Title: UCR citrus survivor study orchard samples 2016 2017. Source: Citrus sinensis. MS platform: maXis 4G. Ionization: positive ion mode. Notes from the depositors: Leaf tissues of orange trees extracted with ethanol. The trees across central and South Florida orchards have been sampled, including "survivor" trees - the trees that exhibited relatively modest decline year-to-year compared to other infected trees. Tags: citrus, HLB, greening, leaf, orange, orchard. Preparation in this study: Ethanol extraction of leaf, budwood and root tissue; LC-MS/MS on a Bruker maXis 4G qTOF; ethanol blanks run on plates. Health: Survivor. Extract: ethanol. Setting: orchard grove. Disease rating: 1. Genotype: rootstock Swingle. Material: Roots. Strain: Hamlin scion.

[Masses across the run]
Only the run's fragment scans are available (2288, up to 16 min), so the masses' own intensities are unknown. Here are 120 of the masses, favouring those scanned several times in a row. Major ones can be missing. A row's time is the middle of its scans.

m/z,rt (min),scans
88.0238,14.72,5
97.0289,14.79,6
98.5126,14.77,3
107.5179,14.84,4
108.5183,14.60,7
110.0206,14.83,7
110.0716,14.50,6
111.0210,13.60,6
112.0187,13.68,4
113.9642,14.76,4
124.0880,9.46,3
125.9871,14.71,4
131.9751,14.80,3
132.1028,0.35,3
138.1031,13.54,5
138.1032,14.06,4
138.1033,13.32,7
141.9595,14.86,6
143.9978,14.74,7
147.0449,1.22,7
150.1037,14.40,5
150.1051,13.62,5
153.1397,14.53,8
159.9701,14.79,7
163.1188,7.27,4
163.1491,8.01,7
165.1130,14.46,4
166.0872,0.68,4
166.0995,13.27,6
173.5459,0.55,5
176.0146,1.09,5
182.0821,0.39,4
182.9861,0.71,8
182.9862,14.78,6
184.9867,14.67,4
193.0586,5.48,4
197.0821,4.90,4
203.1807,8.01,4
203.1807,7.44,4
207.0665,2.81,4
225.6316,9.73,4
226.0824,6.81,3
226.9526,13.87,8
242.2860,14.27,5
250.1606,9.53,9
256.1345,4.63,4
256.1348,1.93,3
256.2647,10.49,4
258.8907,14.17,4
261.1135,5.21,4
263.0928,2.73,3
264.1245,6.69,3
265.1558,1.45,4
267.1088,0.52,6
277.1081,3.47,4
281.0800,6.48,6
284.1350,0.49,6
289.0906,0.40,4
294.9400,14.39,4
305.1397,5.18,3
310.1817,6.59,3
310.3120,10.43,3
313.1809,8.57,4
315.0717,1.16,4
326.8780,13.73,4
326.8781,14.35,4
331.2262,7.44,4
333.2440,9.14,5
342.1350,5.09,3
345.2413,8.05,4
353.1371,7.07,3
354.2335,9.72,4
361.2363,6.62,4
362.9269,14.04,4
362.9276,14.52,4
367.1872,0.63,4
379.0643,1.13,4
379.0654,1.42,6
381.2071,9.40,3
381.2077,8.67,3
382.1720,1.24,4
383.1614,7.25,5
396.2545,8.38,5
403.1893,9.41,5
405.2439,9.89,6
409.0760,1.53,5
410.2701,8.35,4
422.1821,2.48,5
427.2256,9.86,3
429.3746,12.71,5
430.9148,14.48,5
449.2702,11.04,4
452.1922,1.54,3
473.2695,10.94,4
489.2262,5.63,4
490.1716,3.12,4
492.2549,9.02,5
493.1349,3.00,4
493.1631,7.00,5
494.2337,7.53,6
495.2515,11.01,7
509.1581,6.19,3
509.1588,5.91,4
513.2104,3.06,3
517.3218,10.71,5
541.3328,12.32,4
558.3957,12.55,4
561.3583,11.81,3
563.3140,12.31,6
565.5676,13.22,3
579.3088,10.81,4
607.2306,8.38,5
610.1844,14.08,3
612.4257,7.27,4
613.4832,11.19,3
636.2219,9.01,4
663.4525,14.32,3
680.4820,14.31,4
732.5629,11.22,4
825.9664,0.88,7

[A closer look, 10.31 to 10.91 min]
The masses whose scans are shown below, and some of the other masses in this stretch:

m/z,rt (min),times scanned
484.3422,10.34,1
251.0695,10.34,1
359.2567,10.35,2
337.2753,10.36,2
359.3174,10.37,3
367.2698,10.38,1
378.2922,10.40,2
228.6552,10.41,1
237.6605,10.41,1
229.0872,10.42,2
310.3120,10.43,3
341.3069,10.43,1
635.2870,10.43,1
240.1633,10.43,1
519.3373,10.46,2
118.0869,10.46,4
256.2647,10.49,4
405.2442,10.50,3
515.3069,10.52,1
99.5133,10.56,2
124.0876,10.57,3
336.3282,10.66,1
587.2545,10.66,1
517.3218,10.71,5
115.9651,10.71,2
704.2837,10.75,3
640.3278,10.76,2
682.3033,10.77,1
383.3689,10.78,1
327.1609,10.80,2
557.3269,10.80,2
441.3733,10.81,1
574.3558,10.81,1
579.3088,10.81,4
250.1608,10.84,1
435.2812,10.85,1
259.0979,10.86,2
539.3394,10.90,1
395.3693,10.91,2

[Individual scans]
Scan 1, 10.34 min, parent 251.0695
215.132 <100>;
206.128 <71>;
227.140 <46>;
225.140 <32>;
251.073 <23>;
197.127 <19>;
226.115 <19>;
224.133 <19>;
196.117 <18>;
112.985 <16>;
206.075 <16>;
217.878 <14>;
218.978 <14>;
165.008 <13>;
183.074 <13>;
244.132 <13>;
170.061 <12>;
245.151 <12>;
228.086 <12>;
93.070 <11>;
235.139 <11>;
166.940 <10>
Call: Ion formula probably C14H12NaO3+. This ion alone may not settle the call. Some main peaks are unassigned, so the spectrum may be mixed.

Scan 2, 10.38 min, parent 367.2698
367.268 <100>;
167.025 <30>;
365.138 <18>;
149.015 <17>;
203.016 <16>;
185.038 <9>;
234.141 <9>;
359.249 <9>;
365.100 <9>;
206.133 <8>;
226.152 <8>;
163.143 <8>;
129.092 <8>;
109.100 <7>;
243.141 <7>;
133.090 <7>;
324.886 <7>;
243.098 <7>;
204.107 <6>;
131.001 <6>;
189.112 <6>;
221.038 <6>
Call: Small ions: 163.143 C7H19N2O2+, 129.092 C7H13O2+. No formula scored well. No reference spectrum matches.

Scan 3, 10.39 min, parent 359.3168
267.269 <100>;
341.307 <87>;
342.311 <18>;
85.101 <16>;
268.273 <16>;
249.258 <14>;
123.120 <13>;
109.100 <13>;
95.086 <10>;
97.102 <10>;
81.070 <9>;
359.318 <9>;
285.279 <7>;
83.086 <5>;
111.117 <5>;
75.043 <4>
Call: Composition C21H43O4+; not identified further. (p = 1.00). Likely class: Glycerolipids.
Fragment ions:
  75.043: C3H7O2+
  81.070: C6H9+
  83.086: C6H11+
  85.101: C6H13+
  95.086: C7H11+
  97.102: C7H13+
  109.100: C8H13+
  111.117: C8H15+
  249.258: C18H33+
  267.269: C18H35O+ (loss of C3H8O3)
  285.279: C18H37O2+ (loss of C3H6O2)
  341.307: C21H41O3+ (loss of H2O)
  359.318: C21H43O4+ precursor

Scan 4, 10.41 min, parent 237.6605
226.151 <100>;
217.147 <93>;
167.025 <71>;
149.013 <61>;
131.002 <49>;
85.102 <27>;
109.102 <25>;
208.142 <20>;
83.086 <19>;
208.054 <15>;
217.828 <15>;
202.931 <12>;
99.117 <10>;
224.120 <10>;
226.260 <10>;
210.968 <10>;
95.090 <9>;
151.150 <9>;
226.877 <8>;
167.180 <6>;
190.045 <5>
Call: No formula scored well. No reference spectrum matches.

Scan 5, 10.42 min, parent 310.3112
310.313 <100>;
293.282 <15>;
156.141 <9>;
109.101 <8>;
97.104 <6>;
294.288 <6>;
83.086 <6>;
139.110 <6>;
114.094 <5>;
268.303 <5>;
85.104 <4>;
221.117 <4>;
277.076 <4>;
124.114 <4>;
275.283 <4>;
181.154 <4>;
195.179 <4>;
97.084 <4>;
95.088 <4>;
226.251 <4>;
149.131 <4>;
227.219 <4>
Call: Tentatively the lipid FA 20:1 amide (C20H39NO, [M+H]+).

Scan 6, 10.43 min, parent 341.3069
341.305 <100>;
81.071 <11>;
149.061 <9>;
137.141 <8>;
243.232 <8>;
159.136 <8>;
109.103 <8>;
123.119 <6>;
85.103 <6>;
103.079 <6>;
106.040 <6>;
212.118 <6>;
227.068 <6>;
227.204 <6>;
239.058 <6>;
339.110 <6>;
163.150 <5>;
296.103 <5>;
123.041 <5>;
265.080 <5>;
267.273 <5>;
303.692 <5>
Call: Composition C21H41O3+; not identified further. This scan alone may not settle the call.

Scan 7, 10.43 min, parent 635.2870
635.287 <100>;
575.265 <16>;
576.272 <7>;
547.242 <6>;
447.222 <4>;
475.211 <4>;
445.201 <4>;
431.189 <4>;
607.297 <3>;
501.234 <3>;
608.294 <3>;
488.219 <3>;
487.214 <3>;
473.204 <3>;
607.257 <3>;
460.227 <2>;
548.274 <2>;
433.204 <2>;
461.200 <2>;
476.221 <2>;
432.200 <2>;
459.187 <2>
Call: Ion C37H39N4O6+, likely [M+H]+ of C37H38N4O6; structure open. (p = 0.87). Likely class: Tetrapyrroles and derivatives. This scan alone may not settle the call.
Fragment ions:
  447.222: C22H31N4O6+ (loss of C15H8)
  460.227: C32H30NO2+ (loss of C5H9N3O4)
  501.234: C30H33N2O5+ (loss of C7H6N2O)
  575.265: C35H35N4O4+ (loss of C2H4O2)
  607.257: C35H35N4O6+ (loss of C2H4)
  635.287: C37H39N4O6+ precursor

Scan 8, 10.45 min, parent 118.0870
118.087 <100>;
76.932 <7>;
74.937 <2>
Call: Ion formula probably C5H12NO2+.

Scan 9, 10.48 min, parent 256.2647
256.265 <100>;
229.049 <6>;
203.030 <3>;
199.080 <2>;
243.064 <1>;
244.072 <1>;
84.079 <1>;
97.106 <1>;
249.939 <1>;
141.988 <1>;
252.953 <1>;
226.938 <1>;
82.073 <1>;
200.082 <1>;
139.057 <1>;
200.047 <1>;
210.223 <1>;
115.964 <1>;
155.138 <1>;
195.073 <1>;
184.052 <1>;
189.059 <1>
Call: Ion formula probably C16H34NO+. This scan alone may not settle the call.

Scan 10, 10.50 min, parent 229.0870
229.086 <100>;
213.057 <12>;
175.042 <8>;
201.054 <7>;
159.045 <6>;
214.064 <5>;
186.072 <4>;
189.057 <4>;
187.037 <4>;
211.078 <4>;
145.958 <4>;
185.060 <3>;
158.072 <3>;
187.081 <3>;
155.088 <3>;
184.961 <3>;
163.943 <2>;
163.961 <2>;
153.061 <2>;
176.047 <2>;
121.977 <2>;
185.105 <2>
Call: Composition C14H13O3+; not identified further.

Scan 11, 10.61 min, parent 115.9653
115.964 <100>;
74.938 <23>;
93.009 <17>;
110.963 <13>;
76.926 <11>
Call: Likely inorganic or metal-containing ion. This scan alone may not settle the call. (p = 0.76)

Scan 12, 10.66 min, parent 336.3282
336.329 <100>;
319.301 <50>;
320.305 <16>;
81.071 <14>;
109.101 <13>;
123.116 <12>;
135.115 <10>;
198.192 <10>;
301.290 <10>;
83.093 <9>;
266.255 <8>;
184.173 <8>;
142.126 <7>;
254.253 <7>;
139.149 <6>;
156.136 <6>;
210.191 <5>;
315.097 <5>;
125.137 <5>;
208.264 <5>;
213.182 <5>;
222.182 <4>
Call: Composition C22H42NO+; not identified further. This scan alone may not settle the call. (p = 0.96).
Fragment ions:
  81.071: C6H9+
  109.101: C8H13+
  123.116: C9H15+
  139.149: C10H19+ (loss of C12H23NO)
  301.290: C22H37+ (loss of H2O + NH3)
  319.301: C22H39O+ (loss of NH3)
  336.329: C22H42NO+ precursor

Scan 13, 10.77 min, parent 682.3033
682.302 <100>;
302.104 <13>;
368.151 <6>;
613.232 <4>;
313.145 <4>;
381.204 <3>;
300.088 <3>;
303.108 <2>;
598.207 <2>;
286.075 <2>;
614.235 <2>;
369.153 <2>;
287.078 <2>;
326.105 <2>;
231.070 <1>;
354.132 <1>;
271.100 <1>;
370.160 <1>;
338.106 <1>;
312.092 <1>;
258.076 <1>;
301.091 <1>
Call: Ion C40H44NO9+, likely [M+H]+ of C40H43NO9; structure open. This scan alone may not settle the call. (p = 0.76).
Structure candidates for C40H43NO9 [M+H]+, most likely first:
  C=CC(C)(C)c1cc2c(O)c3c(c(C(C)(C)C=C)c2oc1=O)OC(C)(C)CC3c1c(OC)cc(O)c2c(=O)c3ccc(OC)c(OC)c3[nH]c12, p=27%
  not listed, p=73%
Fragment ions:
  231.070: C6H15O9+
  258.076: C14H12NO4+
  271.100: C9H19O9+
  300.088: C16H14NO5+
  302.104: C16H16NO5+
  313.145: C19H21O4+
  326.105: C18H16NO5+
  354.132: C20H20NO5+
  368.151: C21H22NO5+
  370.160: C28H20N+
  381.204: C24H29O4+
  598.207: C34H32NO9+ (loss of C6H12)
  682.302: C40H44NO9+ precursor

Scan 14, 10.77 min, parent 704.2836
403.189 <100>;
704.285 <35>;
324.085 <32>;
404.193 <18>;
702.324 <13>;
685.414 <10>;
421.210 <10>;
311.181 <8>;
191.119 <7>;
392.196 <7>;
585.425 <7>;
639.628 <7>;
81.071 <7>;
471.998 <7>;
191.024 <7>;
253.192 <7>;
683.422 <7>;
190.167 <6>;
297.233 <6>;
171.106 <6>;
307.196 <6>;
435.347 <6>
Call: Appears at about the same time as scan 13, and the two masses fit one molecule, C40H43NO9, as [M+H]+ there and [M+Na]+ here. So this ion is probably C40H43NNaO9+.
Fragment ions:
  392.196: C26H27NNaO+
  421.210: C28H30NaO2+
  704.285: C40H43NNaO9+ precursor

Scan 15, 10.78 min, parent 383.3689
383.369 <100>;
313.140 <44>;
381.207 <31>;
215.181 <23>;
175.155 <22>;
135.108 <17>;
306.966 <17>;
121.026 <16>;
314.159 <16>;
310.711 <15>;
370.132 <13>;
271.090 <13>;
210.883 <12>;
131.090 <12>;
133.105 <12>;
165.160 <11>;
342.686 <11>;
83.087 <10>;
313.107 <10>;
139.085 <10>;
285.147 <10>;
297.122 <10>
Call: Small ions: 83.087 C6H11+. No formula scored well. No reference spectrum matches.

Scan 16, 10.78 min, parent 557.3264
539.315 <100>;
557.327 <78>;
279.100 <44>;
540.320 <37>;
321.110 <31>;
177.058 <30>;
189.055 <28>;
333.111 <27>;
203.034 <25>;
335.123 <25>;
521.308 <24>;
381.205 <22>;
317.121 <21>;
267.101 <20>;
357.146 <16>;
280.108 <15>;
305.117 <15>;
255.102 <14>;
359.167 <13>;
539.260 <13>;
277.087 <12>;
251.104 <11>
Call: Neutral losses: H2O to 539.315, 2 H2O to 521.308. Tentative formulas, best first: C31H50NaO5S+, score 0.10. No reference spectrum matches.

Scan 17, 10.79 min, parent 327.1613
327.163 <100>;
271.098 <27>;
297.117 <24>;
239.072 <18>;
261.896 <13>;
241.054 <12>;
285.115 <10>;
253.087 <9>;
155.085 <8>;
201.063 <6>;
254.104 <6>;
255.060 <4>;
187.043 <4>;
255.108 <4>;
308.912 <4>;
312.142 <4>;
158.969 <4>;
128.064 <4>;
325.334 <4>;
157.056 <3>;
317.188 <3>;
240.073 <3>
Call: Neutral losses: C3H6 to 285.115, C4H8 to 271.098. Small ions: 155.085 C12H11+. Tentative formulas, best first: C17H27O4S+, score 0.11. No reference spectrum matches.

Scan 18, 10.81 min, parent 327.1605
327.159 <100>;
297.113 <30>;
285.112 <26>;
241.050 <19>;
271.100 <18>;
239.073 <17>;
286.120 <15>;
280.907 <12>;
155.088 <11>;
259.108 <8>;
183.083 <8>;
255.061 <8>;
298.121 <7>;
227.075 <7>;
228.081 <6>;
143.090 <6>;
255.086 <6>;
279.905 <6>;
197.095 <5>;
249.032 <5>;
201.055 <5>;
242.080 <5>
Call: Composition C20H23O4+; not identified further. This scan alone may not settle the call.

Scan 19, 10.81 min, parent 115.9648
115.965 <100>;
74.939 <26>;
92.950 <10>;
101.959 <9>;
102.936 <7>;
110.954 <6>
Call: Likely inorganic or metal-containing ion. This scan alone may not settle the call. (p = 0.74)

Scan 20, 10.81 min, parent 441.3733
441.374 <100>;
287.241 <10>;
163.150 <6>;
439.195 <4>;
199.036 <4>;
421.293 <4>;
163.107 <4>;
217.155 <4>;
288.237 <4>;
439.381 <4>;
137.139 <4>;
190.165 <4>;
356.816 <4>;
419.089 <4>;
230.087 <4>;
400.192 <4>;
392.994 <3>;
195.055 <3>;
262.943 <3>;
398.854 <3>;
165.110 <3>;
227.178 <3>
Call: Ion formula probably C30H49O2+.

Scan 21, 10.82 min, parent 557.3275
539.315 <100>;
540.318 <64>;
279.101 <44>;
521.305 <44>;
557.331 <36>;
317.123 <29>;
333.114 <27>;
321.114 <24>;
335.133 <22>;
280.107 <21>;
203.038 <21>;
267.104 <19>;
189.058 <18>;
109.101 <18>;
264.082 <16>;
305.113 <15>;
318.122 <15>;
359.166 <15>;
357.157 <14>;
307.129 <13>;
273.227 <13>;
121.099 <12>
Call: Neutral losses: H2O to 539.315, 2 H2O to 521.305. No formula scored well. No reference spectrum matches.

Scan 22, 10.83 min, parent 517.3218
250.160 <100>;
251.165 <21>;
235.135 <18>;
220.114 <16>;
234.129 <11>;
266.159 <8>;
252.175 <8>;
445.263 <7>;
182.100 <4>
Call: Ion C36H41N2O+, likely [M+H]+ of C36H40N2O; structure open. (p = 0.74).
Fragment ions:
  234.129: C17H16N+
  250.160: C18H20N+
  252.175: C18H22N+
  445.263: C32H33N2+ (loss of C4H8O)

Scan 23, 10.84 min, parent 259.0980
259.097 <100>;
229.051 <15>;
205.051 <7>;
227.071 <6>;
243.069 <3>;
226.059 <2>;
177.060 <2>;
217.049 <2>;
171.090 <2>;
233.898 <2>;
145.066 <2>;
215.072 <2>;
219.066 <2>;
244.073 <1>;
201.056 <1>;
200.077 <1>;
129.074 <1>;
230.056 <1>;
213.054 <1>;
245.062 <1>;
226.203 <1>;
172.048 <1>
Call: Tentatively Xanthoxyletin, COc1c2c(cc3oc(=O)ccc13)OC(C)(C)C=C2 or a related isomer (C15H14O4, [M+H]+). (p = 0.55). Likely class: Coumarins and derivatives.
Structure candidates for C15H14O4 [M+H]+, most likely first:
  Xanthoxyletin, COc1c2c(cc3oc(=O)ccc13)OC(C)(C)C=C2, p=19%
  4-methoxy-8,8-dimethylpyrano[2,3-f]chromen-2-one, COc1cc(=O)oc2c3c(ccc12)OC(C)(C)C=C3, p=8%
  Alloxanthoxyletin, COc1cc2oc(=O)ccc2c2c1C=CC(C)(C)O2, p=8%
  5-Methoxyseselin, COc1cc2c(c3oc(=O)ccc13)C=CC(C)(C)O2, p=5%
  not listed, p=60%
Fragment ions:
  201.056: C12H9O3+ (loss of C3H6O)
  205.051: C11H9O4+ (loss of C4H6)
  213.054: C13H9O3+ (loss of C2H6O)
  215.072: C13H11O3+ (loss of C2H4O)
  217.049: C12H9O4+ (loss of C3H6)
  219.066: C12H11O4+ (loss of C3H4)
  227.071: C14H11O3+ (loss of CH4O)
  229.051: C13H9O4+ (loss of C2H6)
  259.097: C15H15O4+ precursor

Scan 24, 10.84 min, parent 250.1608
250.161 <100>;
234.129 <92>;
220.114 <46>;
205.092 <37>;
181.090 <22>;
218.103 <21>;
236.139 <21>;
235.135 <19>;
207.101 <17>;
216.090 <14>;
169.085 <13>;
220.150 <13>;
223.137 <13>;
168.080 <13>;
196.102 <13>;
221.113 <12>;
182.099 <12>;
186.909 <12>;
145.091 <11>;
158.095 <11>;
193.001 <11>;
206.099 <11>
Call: Neutral losses: CH2O to 220.150, C5H8 to 182.099. No formula scored well. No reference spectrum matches.

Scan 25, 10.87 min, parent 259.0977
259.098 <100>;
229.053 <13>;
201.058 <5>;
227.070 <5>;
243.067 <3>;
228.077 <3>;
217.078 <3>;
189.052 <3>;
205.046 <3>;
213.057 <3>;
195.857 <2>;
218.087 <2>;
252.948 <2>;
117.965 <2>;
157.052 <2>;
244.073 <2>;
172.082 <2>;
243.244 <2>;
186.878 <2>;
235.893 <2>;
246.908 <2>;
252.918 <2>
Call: Ion formula probably C15H15O4+.

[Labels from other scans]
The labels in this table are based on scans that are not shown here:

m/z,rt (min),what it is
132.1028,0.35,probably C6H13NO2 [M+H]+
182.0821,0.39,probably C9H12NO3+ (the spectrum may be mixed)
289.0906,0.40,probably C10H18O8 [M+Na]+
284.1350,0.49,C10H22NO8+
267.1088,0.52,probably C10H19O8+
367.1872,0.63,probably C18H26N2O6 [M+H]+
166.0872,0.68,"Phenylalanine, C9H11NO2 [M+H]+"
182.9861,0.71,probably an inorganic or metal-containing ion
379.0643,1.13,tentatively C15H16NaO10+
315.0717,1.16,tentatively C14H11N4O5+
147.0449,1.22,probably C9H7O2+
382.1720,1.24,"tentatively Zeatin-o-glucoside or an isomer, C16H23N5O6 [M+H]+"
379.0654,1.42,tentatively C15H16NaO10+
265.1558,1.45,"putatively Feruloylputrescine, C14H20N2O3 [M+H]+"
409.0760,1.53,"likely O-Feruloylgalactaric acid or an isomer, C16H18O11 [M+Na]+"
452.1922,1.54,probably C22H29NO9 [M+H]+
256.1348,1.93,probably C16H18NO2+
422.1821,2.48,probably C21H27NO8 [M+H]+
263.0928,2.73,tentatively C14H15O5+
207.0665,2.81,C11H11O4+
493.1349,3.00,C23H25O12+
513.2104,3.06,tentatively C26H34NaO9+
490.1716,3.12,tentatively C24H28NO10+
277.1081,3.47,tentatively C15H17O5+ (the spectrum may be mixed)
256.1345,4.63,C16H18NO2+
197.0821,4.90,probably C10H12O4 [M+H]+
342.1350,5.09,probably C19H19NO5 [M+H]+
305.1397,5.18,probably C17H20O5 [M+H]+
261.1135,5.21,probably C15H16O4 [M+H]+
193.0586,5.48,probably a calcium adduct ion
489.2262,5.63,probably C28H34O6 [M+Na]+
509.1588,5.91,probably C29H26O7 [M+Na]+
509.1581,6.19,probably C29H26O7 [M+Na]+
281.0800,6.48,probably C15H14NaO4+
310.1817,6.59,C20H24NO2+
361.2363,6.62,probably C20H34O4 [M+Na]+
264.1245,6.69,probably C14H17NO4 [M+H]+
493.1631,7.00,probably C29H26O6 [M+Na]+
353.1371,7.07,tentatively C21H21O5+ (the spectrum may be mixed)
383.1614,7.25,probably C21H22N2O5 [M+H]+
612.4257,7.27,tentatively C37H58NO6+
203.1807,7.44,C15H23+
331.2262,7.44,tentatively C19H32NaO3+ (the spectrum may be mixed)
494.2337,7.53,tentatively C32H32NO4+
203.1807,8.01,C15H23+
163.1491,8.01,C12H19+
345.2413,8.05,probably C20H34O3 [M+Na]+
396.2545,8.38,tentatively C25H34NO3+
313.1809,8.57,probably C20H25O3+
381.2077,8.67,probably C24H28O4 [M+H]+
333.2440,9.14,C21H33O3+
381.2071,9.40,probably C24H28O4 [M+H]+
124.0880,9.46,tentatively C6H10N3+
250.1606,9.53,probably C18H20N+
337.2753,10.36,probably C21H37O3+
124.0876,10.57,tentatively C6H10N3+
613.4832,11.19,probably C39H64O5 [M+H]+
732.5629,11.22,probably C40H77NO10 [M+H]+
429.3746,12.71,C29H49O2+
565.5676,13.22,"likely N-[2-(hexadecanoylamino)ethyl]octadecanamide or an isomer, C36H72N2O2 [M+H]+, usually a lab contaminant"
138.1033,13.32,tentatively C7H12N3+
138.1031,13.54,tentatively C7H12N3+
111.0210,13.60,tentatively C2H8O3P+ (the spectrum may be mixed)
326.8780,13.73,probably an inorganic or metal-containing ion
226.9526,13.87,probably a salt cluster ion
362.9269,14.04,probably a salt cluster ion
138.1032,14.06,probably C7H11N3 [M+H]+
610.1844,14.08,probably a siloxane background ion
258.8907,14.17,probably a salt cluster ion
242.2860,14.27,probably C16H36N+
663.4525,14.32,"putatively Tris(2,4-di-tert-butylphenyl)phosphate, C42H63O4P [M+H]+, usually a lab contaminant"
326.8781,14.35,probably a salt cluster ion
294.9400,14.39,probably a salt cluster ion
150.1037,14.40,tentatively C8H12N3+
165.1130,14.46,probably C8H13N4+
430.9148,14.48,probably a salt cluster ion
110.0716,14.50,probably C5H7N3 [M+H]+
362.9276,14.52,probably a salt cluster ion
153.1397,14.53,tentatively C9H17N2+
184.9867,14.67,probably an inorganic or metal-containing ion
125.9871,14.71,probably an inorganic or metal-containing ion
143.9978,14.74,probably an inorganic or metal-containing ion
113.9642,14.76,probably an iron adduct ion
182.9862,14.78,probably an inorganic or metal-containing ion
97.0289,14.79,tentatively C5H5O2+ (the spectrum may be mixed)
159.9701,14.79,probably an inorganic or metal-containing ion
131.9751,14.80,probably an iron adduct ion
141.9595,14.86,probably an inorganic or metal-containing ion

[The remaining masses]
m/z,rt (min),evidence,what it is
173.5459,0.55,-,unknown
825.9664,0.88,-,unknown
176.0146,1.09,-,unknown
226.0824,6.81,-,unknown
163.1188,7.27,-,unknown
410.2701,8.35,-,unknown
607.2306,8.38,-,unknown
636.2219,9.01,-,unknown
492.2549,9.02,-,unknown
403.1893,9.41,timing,probably [M+Na]+ of the molecule that gives 381.2071 (C24H28O4)
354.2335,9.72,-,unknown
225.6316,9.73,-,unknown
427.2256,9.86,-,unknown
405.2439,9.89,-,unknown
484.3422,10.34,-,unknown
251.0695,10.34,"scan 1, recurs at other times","tentatively C14H12NaO3+ (the spectrum may be mixed) (perhaps background, or a peak's tail)"
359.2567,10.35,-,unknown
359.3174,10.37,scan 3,C21H43O4+
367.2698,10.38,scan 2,unknown
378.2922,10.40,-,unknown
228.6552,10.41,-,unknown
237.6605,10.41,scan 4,unknown
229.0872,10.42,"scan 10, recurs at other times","probably C14H13O3+ (perhaps background, or a peak's tail)"
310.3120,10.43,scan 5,"tentatively FA 20:1 amide, C20H39NO [M+H]+"
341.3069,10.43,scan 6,probably C21H41O3+
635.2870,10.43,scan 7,probably C37H38N4O6 [M+H]+
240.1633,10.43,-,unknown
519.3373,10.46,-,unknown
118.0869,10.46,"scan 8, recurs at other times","tentatively C5H12NO2+ (perhaps background, or a peak's tail)"
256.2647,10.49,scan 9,tentatively C16H34NO+
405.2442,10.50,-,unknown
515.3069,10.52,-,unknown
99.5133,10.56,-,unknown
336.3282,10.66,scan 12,probably C22H42NO+
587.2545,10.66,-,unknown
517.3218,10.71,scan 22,probably C36H40N2O [M+H]+
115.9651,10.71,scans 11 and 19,probably an inorganic or metal-containing ion
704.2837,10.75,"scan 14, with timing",probably [M+Na]+ of the molecule that gives 682.3033 (C40H43NO9)
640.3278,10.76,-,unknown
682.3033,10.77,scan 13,probably C40H43NO9 [M+H]+
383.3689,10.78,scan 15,unknown
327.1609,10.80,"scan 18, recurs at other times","probably C20H23O4+ (perhaps background, or a peak's tail)"
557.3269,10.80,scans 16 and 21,unknown
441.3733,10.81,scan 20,tentatively C30H49O2+
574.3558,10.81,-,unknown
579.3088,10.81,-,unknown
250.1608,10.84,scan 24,unknown
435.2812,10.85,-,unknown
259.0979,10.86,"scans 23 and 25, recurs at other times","tentatively Xanthoxyletin or an isomer, C15H14O4 [M+H]+ (perhaps background, or a peak's tail)"
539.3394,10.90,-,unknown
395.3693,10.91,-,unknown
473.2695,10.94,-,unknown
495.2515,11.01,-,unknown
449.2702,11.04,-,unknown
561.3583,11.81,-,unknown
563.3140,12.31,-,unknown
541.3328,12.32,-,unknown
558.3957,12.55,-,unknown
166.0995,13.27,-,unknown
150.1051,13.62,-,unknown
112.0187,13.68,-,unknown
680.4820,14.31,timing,"probably [M+NH4]+ of the molecule that gives 663.4525 (putatively Tris(2,4-di-tert-butylphenyl)phosphate), usually a lab contaminant"
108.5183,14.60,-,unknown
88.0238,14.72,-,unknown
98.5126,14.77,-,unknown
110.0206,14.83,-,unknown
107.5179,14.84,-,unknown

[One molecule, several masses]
- At 9.40 min, 2 masses probably come from one molecule, C24H28O4: 381.2071 [M+H]+ and 403.1893 [M+Na]+.
- At 10.77 min, 2 masses probably come from one molecule, C40H43NO9: 682.3033 [M+H]+ and 704.2837 [M+Na]+.
- At 14.32 min, 2 masses probably come from one molecule, putatively Tris(2,4-di-tert-butylphenyl)phosphate (C42H63O4P), usually a lab contaminant: 663.4525 [M+H]+ and 680.4820 [M+NH4]+.